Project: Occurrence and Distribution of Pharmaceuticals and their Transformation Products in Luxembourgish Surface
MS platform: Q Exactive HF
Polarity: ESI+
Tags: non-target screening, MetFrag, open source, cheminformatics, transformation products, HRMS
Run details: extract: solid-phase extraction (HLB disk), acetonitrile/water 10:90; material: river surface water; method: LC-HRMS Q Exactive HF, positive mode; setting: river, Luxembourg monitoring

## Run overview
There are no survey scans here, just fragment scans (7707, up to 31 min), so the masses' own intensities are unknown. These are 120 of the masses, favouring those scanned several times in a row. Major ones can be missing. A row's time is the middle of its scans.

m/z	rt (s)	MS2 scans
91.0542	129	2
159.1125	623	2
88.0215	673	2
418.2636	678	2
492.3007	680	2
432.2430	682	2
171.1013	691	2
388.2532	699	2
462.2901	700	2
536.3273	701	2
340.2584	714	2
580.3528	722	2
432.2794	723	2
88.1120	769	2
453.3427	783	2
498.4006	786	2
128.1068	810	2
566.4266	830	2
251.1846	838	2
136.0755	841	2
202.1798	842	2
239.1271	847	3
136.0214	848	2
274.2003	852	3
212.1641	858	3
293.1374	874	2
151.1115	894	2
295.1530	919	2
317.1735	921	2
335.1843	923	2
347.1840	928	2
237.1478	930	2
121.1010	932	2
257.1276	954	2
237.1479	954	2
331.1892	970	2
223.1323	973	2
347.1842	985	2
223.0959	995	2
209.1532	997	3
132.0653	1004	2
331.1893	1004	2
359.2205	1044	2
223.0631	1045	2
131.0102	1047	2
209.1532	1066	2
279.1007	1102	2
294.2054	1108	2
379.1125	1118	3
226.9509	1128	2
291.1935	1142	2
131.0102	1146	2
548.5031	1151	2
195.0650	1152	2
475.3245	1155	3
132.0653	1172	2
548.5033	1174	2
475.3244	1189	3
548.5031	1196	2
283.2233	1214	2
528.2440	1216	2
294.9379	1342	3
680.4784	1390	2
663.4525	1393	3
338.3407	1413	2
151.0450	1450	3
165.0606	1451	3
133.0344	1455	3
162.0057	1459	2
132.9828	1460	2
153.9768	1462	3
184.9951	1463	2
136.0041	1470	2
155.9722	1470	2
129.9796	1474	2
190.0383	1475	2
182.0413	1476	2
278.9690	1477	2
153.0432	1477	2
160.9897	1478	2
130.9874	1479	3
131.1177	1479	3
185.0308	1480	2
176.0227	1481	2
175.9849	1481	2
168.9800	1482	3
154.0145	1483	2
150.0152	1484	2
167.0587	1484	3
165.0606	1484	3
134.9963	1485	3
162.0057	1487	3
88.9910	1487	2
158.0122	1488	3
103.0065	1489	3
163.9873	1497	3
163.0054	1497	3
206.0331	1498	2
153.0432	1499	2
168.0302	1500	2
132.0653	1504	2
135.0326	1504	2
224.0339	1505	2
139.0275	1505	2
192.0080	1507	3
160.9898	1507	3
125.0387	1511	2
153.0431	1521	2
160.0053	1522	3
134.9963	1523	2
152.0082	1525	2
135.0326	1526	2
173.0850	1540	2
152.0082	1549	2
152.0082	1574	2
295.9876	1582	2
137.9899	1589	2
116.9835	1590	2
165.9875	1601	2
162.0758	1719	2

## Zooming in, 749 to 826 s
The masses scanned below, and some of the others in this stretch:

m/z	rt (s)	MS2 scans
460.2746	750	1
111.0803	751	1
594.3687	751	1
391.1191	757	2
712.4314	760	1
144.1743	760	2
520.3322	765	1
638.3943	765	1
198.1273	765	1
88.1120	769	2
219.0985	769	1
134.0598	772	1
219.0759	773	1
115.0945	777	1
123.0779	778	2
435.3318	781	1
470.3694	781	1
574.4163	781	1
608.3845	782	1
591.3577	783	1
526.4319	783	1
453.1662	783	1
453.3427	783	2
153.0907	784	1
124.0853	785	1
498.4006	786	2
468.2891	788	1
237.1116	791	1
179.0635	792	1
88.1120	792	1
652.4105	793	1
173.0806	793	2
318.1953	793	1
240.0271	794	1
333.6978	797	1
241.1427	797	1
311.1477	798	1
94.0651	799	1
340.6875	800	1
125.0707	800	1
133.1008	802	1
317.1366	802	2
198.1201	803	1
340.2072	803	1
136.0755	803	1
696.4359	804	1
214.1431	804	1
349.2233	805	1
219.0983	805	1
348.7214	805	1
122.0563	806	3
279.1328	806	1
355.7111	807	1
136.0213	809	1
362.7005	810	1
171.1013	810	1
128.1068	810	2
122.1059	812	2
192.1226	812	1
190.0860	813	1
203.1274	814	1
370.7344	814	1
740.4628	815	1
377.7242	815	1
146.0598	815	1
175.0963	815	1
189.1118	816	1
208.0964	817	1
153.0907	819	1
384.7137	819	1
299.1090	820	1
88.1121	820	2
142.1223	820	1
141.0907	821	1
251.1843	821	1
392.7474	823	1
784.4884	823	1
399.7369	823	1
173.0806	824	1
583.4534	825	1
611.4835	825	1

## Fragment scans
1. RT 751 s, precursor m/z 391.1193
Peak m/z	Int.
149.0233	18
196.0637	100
The ion at 196.0637 would be the monomer if this is a proton-bound dimer. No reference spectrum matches. Candidate ion formulas, none certain: C14H24N4O5PS+ 0.27.

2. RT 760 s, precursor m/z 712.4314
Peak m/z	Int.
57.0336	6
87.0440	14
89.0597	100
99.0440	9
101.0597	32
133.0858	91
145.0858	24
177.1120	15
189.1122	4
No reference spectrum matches. No formula scored well. Low-mass fragments fit 145.0858 C7H13O3+, 133.0858 C6H13O3+, 101.0597 C5H9O2+, 99.0440 C5H7O2+, 89.0597 C4H9O2+, 87.0440 C4H7O2+, 57.0336 C3H5O+. Often a marker: 133.0858 (polyethylene glycol unit), 89.0597 (polyethylene glycol unit); isomers are possible.

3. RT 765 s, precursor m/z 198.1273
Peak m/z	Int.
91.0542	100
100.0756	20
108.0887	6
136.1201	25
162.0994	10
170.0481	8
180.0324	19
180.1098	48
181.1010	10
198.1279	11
Ion formula C14H16N+; adduct and structure open. This scan alone may not settle the call.

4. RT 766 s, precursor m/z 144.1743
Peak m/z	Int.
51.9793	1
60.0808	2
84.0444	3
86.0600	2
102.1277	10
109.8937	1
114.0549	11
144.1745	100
Ion formula C9H22N+; adduct and structure open.

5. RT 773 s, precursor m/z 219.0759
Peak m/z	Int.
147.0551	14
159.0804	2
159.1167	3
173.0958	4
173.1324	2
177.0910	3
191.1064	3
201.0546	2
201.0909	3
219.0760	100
Likely formula C11H10N2O3 ([M+H]+, ion C11H11N2O3+).

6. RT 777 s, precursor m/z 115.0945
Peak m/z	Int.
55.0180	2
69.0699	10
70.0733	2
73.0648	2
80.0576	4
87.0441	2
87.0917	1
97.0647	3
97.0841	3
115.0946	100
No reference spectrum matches. No formula scored well. Precursor loses H2O to 97.0841, H2O + NH3 to 80.0576.

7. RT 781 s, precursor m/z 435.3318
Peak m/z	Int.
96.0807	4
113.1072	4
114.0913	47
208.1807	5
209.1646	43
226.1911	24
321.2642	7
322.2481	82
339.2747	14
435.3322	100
Ion formula probably C24H43N4O3+. Confidence 0.57.
Annotated peaks: 435.3322 = C24H43N4O3+ precursor | 339.2747 = C18H35N4O2+ | 322.2481 = C18H32N3O2+ | 321.2642 = C18H33N4O+ | 226.1911 = C12H24N3O+ | 209.1646 = C12H21N2O+ | 208.1807 = C12H22N3+ | 114.0913 = C6H12NO+ | 113.1072 = C6H13N2+ | 96.0807 = C6H10N+

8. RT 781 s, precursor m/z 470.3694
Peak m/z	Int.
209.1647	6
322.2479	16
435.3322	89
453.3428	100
[M+NH4]+ of C24H44N4O4; best candidate, uncertain: O=C1CCCCCNC(=O)CCCCCNC(=O)CCCCCNC(=O)CCCCCN1. Confidence 0.60.
Structure candidates for C24H44N4O4 [M+NH4]+, most likely first: O=C1CCCCCNC(=O)CCCCCNC(=O)CCCCCNC(=O)CCCCCN1, p=60% | something else, p=40%
Annotated peaks: 453.3428 = C24H45N4O4+ | 435.3322 = C24H43N4O3+ | 322.2479 = C18H32N3O2+ | 209.1647 = C12H21N2O+

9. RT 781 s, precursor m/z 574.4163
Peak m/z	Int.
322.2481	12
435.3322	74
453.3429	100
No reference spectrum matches. No formula scored well.

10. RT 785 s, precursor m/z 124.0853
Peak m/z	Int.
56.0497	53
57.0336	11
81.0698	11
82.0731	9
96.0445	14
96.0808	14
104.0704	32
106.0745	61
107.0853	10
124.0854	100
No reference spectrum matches. No formula scored well. Precursor loses H2O to 106.0745. Low-mass fragments fit 96.0808 C6H10N+, 81.0698 C6H9+, 56.0497 C3H6N+.

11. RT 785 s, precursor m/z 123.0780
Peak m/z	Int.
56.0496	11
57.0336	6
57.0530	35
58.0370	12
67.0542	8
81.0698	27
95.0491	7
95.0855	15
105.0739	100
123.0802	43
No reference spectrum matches. No formula scored well. Low-mass fragments fit 81.0698 C6H9+, 67.0542 C5H7+, 57.0336 C3H5O+, 56.0496 C3H6N+.

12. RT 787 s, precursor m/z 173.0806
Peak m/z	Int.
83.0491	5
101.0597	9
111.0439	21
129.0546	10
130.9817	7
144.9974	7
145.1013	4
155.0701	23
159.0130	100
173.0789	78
Ion formula C8H13O4+; adduct and structure open. May be an in-source fragment.

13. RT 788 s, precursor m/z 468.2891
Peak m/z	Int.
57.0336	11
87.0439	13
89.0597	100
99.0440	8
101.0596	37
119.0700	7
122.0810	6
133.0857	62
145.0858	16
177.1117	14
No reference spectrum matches. No formula scored well. Low-mass fragments fit 145.0858 C7H13O3+, 133.0857 C6H13O3+, 122.0810 C4H12NO3+, 119.0700 C5H11O3+, 101.0596 C5H9O2+, 99.0440 C5H7O2+, 89.0597 C4H9O2+, 87.0439 C4H7O2+, 57.0336 C3H5O+. Often a marker: 133.0857 (polyethylene glycol unit), 89.0597 (polyethylene glycol unit); isomers are possible.

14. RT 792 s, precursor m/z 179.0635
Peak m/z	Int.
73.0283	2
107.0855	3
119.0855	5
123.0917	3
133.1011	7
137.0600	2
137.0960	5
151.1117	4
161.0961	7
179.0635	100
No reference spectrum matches. No formula scored well. Low-mass fragments fit 119.0855 C9H11+.

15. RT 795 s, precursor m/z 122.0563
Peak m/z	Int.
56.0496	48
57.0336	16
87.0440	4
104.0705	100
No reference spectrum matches. No formula scored well. Low-mass fragments fit 57.0336 C3H5O+, 56.0496 C3H6N+.

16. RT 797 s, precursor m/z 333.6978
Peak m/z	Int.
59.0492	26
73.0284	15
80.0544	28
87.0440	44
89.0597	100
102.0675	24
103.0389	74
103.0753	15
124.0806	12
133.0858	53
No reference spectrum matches. No formula scored well. Low-mass fragments fit 133.0858 C6H13O3+, 103.0753 C5H11O2+, 103.0389 C4H7O3+, 89.0597 C4H9O2+, 87.0440 C4H7O2+, 73.0284 C3H5O2+, 59.0492 C3H7O+. Often a marker: 133.0858 (polyethylene glycol unit), 89.0597 (polyethylene glycol unit); isomers are possible.

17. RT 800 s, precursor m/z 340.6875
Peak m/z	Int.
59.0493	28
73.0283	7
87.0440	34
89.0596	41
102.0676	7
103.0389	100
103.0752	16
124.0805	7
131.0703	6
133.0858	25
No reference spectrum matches. No formula scored well. Low-mass fragments fit 133.0858 C6H13O3+, 131.0703 C6H11O3+, 103.0752 C5H11O2+, 103.0389 C4H7O3+, 89.0596 C4H9O2+, 87.0440 C4H7O2+, 73.0283 C3H5O2+, 59.0493 C3H7O+. Often a marker: 133.0858 (polyethylene glycol unit), 89.0596 (polyethylene glycol unit); isomers are possible.

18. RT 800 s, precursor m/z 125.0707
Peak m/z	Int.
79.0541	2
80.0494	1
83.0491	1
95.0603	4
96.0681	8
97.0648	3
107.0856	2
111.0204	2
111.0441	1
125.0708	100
Likely formula C6H8N2O ([M+H]+, ion C6H9N2O+). Confidence 0.83.
Structure candidates for C6H8N2O [M+H]+, most likely first: Cn1cnc(CC=O)c1, p=23% | 2-(3-methylimidazol-4-yl)acetaldehyde, Cn1cncc1CC=O, p=7% | something else, p=70%
Annotated peaks: 125.0708 = C6H9N2O+ precursor | 95.0603 = C5H7N2+ | 83.0491 = C5H7O+ | 80.0494 = C5H6N+

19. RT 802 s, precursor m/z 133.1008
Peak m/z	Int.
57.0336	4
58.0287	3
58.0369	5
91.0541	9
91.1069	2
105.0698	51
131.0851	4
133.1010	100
Ion formula probably C10H13+. The call may need more than this one scan. Confidence 0.70.
Structure candidates for C10H14O [M+H-H2O]+, most likely first: Cuminyl alcohol, CC(C)c1ccc(CO)cc1, p=10% | something else, p=90%
Annotated peaks: 133.1010 = C10H13+ precursor | 105.0698 = C8H9+ | 91.0541 = C7H7+

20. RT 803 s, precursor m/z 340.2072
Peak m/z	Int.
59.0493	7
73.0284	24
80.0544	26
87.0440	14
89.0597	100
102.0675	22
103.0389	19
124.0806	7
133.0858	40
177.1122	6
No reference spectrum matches. No formula scored well. Low-mass fragments fit 133.0858 C6H13O3+, 103.0389 C4H7O3+, 89.0597 C4H9O2+, 87.0440 C4H7O2+, 73.0284 C3H5O2+, 59.0493 C3H7O+. Often a marker: 133.0858 (polyethylene glycol unit), 89.0597 (polyethylene glycol unit); isomers are possible.

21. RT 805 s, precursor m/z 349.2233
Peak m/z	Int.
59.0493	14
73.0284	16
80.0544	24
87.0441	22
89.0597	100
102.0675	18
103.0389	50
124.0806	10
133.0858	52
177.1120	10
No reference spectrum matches. No formula scored well. Low-mass fragments fit 133.0858 C6H13O3+, 103.0389 C4H7O3+, 89.0597 C4H9O2+, 87.0441 C4H7O2+, 73.0284 C3H5O2+, 59.0493 C3H7O+. Often a marker: 133.0858 (polyethylene glycol unit), 89.0597 (polyethylene glycol unit); isomers are possible.

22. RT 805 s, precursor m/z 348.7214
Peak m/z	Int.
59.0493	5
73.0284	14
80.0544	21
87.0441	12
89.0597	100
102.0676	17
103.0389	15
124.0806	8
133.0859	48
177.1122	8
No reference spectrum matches. No formula scored well. Low-mass fragments fit 133.0859 C6H13O3+, 103.0389 C4H7O3+, 89.0597 C4H9O2+, 87.0441 C4H7O2+, 73.0284 C3H5O2+. Often a marker: 133.0859 (polyethylene glycol unit), 89.0597 (polyethylene glycol unit); isomers are possible.

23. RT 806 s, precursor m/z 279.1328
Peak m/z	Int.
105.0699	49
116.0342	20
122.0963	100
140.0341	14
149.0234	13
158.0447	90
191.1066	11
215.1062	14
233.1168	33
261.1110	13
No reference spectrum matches. Candidate ion formulas, none certain: C14H19N2O4+ 0.75. Top candidate: [M+H]+ of C14H18N2O4. Assuming C14H19N2O4+: fragment formulas: 191.1066 C12H15O2+, 158.0447 C6H8NO4+, 149.0234 C8H5O3+, 140.0341 C6H6NO3+, 122.0963 C8H12N+, 116.0342 C4H6NO3+, 105.0699 C8H9+.

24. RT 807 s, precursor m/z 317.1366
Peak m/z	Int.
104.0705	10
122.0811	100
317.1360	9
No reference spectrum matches. Candidate ion formulas, none certain: C12H22N4O4P+ 0.43. Low-mass fragments fit 122.0811 C4H12NO3+, 104.0705 C4H10NO2+.

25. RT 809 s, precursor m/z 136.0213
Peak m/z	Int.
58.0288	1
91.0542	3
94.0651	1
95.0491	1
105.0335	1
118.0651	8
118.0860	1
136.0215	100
Ion formula probably C7H6NS+. The call may need more than this one scan.

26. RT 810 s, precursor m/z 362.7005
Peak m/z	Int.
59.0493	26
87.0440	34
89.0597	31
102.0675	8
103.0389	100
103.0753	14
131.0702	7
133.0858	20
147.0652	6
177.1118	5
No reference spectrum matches. No formula scored well. Low-mass fragments fit 147.0652 C6H11O4+, 133.0858 C6H13O3+, 131.0702 C6H11O3+, 103.0753 C5H11O2+, 103.0389 C4H7O3+, 89.0597 C4H9O2+, 87.0440 C4H7O2+, 59.0493 C3H7O+. Often a marker: 133.0858 (polyethylene glycol unit), 89.0597 (polyethylene glycol unit); isomers are possible.

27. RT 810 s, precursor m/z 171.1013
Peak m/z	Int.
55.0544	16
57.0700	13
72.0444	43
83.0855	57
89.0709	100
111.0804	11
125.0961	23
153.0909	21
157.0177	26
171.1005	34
Likely formula C9H14O3 ([M+H]+, ion C9H15O3+).

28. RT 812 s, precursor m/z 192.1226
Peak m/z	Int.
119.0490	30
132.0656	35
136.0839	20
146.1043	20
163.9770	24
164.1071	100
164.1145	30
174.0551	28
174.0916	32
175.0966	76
Ion formula probably C8H18NO4+.

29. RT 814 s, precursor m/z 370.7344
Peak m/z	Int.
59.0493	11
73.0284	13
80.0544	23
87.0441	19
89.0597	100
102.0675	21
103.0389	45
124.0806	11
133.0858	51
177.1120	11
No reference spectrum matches. No formula scored well. Low-mass fragments fit 133.0858 C6H13O3+, 103.0389 C4H7O3+, 89.0597 C4H9O2+, 87.0441 C4H7O2+, 73.0284 C3H5O2+, 59.0493 C3H7O+. Often a marker: 133.0858 (polyethylene glycol unit), 89.0597 (polyethylene glycol unit); isomers are possible.

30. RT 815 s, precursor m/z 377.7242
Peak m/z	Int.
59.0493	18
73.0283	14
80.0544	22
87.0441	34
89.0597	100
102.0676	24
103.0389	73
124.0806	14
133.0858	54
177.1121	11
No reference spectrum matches. No formula scored well. Low-mass fragments fit 133.0858 C6H13O3+, 103.0389 C4H7O3+, 89.0597 C4H9O2+, 87.0441 C4H7O2+, 73.0283 C3H5O2+, 59.0493 C3H7O+. Often a marker: 133.0858 (polyethylene glycol unit), 89.0597 (polyethylene glycol unit); isomers are possible.

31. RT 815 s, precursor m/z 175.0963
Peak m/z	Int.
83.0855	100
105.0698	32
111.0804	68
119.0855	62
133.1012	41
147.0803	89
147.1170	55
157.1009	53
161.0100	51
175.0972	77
Likely formula C8H14O4 ([M+H]+, ion C8H15O4+).

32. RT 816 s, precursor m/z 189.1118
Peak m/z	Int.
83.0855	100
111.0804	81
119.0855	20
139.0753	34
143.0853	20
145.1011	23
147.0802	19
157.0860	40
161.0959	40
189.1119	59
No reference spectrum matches. No formula scored well. Precursor loses CH4O to 157.0860. Low-mass fragments fit 157.0860 C8H13O3+, 111.0804 C7H11O+, 83.0855 C6H11+.

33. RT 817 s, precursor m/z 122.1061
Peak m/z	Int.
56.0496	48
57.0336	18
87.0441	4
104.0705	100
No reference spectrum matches. No formula scored well.

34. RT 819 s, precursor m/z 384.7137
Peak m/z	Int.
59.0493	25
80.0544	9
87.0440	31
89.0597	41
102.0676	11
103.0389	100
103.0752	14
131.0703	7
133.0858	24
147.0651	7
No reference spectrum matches. No formula scored well. Low-mass fragments fit 133.0858 C6H13O3+, 131.0703 C6H11O3+, 103.0752 C5H11O2+, 103.0389 C4H7O3+, 89.0597 C4H9O2+, 87.0440 C4H7O2+, 59.0493 C3H7O+. Often a marker: 133.0858 (polyethylene glycol unit), 89.0597 (polyethylene glycol unit); isomers are possible.

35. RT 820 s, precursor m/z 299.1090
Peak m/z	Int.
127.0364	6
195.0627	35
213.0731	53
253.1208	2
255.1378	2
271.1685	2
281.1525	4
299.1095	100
Ion formula probably C12H20NaO7+. This scan alone may not settle the call. Confidence 0.71.
Annotated peaks: 299.1095 = C12H20NaO7+ precursor | 213.0731 = C8H14NaO5+ | 195.0627 = C8H12NaO4+ | 127.0364 = C4H8NaO3+

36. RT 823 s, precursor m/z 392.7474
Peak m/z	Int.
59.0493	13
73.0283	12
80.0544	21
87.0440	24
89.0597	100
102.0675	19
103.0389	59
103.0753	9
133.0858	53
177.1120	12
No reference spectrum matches. No formula scored well. Low-mass fragments fit 133.0858 C6H13O3+, 103.0753 C5H11O2+, 103.0389 C4H7O3+, 89.0597 C4H9O2+, 87.0440 C4H7O2+, 73.0283 C3H5O2+, 59.0493 C3H7O+. Often a marker: 133.0858 (polyethylene glycol unit), 89.0597 (polyethylene glycol unit); isomers are possible.

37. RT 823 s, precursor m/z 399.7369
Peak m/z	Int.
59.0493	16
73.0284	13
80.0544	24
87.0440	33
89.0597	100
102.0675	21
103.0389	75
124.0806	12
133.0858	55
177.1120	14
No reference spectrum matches. No formula scored well. Low-mass fragments fit 133.0858 C6H13O3+, 103.0389 C4H7O3+, 89.0597 C4H9O2+, 87.0440 C4H7O2+, 73.0284 C3H5O2+, 59.0493 C3H7O+. Often a marker: 133.0858 (polyethylene glycol unit), 89.0597 (polyethylene glycol unit); isomers are possible.

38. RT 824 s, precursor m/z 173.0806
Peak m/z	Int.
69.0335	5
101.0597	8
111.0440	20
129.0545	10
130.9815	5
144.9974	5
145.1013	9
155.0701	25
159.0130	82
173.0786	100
Ion formula probably C8H13O4+. May be an in-source fragment.

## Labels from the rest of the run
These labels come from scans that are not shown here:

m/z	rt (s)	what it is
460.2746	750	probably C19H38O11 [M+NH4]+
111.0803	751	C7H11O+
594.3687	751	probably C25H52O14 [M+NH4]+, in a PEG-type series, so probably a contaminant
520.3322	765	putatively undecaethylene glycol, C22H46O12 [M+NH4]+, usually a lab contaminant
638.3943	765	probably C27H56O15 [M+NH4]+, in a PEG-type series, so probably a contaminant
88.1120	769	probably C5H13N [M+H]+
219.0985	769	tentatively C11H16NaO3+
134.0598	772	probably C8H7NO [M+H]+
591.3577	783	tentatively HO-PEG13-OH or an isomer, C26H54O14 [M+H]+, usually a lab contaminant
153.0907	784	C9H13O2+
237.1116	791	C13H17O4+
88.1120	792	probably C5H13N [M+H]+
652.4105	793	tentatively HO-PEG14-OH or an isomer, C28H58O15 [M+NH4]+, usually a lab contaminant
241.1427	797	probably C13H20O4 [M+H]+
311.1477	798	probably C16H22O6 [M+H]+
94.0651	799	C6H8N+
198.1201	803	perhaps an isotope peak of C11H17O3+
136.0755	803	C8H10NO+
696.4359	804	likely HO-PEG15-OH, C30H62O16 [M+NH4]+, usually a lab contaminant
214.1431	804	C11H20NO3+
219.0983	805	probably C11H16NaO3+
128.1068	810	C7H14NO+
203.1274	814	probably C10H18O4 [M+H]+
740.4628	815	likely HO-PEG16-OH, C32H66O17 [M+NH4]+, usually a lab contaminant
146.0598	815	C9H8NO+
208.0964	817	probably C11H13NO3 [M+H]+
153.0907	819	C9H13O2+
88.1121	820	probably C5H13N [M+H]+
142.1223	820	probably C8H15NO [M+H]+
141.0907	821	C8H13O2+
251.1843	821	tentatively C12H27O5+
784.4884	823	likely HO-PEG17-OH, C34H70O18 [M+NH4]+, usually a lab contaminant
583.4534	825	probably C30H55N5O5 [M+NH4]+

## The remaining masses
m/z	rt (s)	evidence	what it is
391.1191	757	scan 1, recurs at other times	unlabelled (perhaps background, or a peak's tail)
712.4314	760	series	likely a PEG-type polymer or detergent, one of a series 44.026 Da apart in neutral mass
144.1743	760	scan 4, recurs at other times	probably C9H22N+ (perhaps background, or a peak's tail)
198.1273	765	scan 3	probably C14H16N+
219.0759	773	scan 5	probably C11H10N2O3 [M+H]+
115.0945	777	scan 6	unlabelled
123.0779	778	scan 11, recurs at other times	unlabelled (perhaps background, or a peak's tail)
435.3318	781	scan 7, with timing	probably [M+H-H2O]+ of the molecule that gives 470.3694 (tentatively O=C1CCCCCNC(=O)CCCCCNC(=O)CCCCCNC(=O)CCCCCN1), usually a lab contaminant
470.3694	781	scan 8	tentatively O=C1CCCCCNC(=O)CCCCCNC(=O)CCCCCNC(=O)CCCCCN1, C24H44N4O4 [M+NH4]+, usually a lab contaminant
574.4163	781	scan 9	unlabelled
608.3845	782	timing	probably [M+NH4]+ of the molecule that gives 591.3577 (tentatively HO-PEG13-OH or an isomer), usually a lab contaminant
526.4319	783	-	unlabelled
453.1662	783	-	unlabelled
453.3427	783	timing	probably [M+H]+ of the molecule that gives 470.3694 (tentatively O=C1CCCCCNC(=O)CCCCCNC(=O)CCCCCNC(=O)CCCCCN1), usually a lab contaminant
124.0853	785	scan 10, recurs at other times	unlabelled (perhaps background, or a peak's tail)
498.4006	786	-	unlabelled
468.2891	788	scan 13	unlabelled
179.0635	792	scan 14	unlabelled
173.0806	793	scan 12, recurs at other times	probably C8H13O4+ (perhaps background, or a peak's tail)
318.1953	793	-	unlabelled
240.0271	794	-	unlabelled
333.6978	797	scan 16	unlabelled
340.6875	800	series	likely a PEG-type polymer or detergent, one of a series 44.026 Da apart in neutral mass
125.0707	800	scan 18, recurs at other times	probably C6H8N2O [M+H]+ (perhaps background, or a peak's tail)
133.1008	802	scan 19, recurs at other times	tentatively C10H13+ (perhaps background, or a peak's tail)
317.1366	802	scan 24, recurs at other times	unlabelled (perhaps background, or a peak's tail)
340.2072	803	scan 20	unlabelled
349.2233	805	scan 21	unlabelled
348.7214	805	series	likely a PEG-type polymer or detergent, one of a series 44.026 Da apart in neutral mass
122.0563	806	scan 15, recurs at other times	unlabelled (perhaps background, or a peak's tail)
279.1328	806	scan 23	unlabelled
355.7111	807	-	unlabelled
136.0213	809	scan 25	tentatively C7H6NS+
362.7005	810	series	likely a PEG-type polymer or detergent, one of a series 44.026 Da apart in neutral mass
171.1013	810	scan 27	probably C9H14O3 [M+H]+
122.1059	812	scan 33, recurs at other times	unlabelled (perhaps background, or a peak's tail)
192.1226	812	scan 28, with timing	probably [M+NH4]+ of the molecule that gives 175.0963 (C8H14O4)
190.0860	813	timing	probably [M+H-H2O]+ of the molecule that gives 208.0964 (C11H13NO3)
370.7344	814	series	likely a PEG-type polymer or detergent, one of a series 44.026 Da apart in neutral mass
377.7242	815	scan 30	unlabelled
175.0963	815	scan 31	probably C8H14O4 [M+H]+
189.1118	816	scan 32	unlabelled
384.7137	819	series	likely a PEG-type polymer or detergent, one of a series 44.026 Da apart in neutral mass
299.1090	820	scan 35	tentatively C12H20NaO7+
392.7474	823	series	likely a PEG-type polymer or detergent, one of a series 44.026 Da apart in neutral mass
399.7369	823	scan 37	unlabelled
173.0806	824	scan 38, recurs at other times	tentatively C8H13O4+ (perhaps background, or a peak's tail)
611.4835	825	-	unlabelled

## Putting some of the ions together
- At 781 s, 3 masses probably come from one molecule, tentatively O=C1CCCCCNC(=O)CCCCCNC(=O)CCCCCNC(=O)CCCCCN1 (C24H44N4O4), usually a lab contaminant: 470.3694 [M+NH4]+, 453.3427 [M+H]+ and 435.3318 [M+H-H2O]+.
- At 783 s, 2 masses probably come from one molecule, tentatively HO-PEG13-OH or an isomer (C26H54O14), usually a lab contaminant: 591.3577 [M+H]+ and 608.3845 [M+NH4]+.
- At 815 s, 2 masses probably come from one molecule, C8H14O4: 175.0963 [M+H]+ and 192.1226 [M+NH4]+.
- At 817 s, 2 masses probably come from one molecule, C11H13NO3: 208.0964 [M+H]+ and 190.0860 [M+H-H2O]+.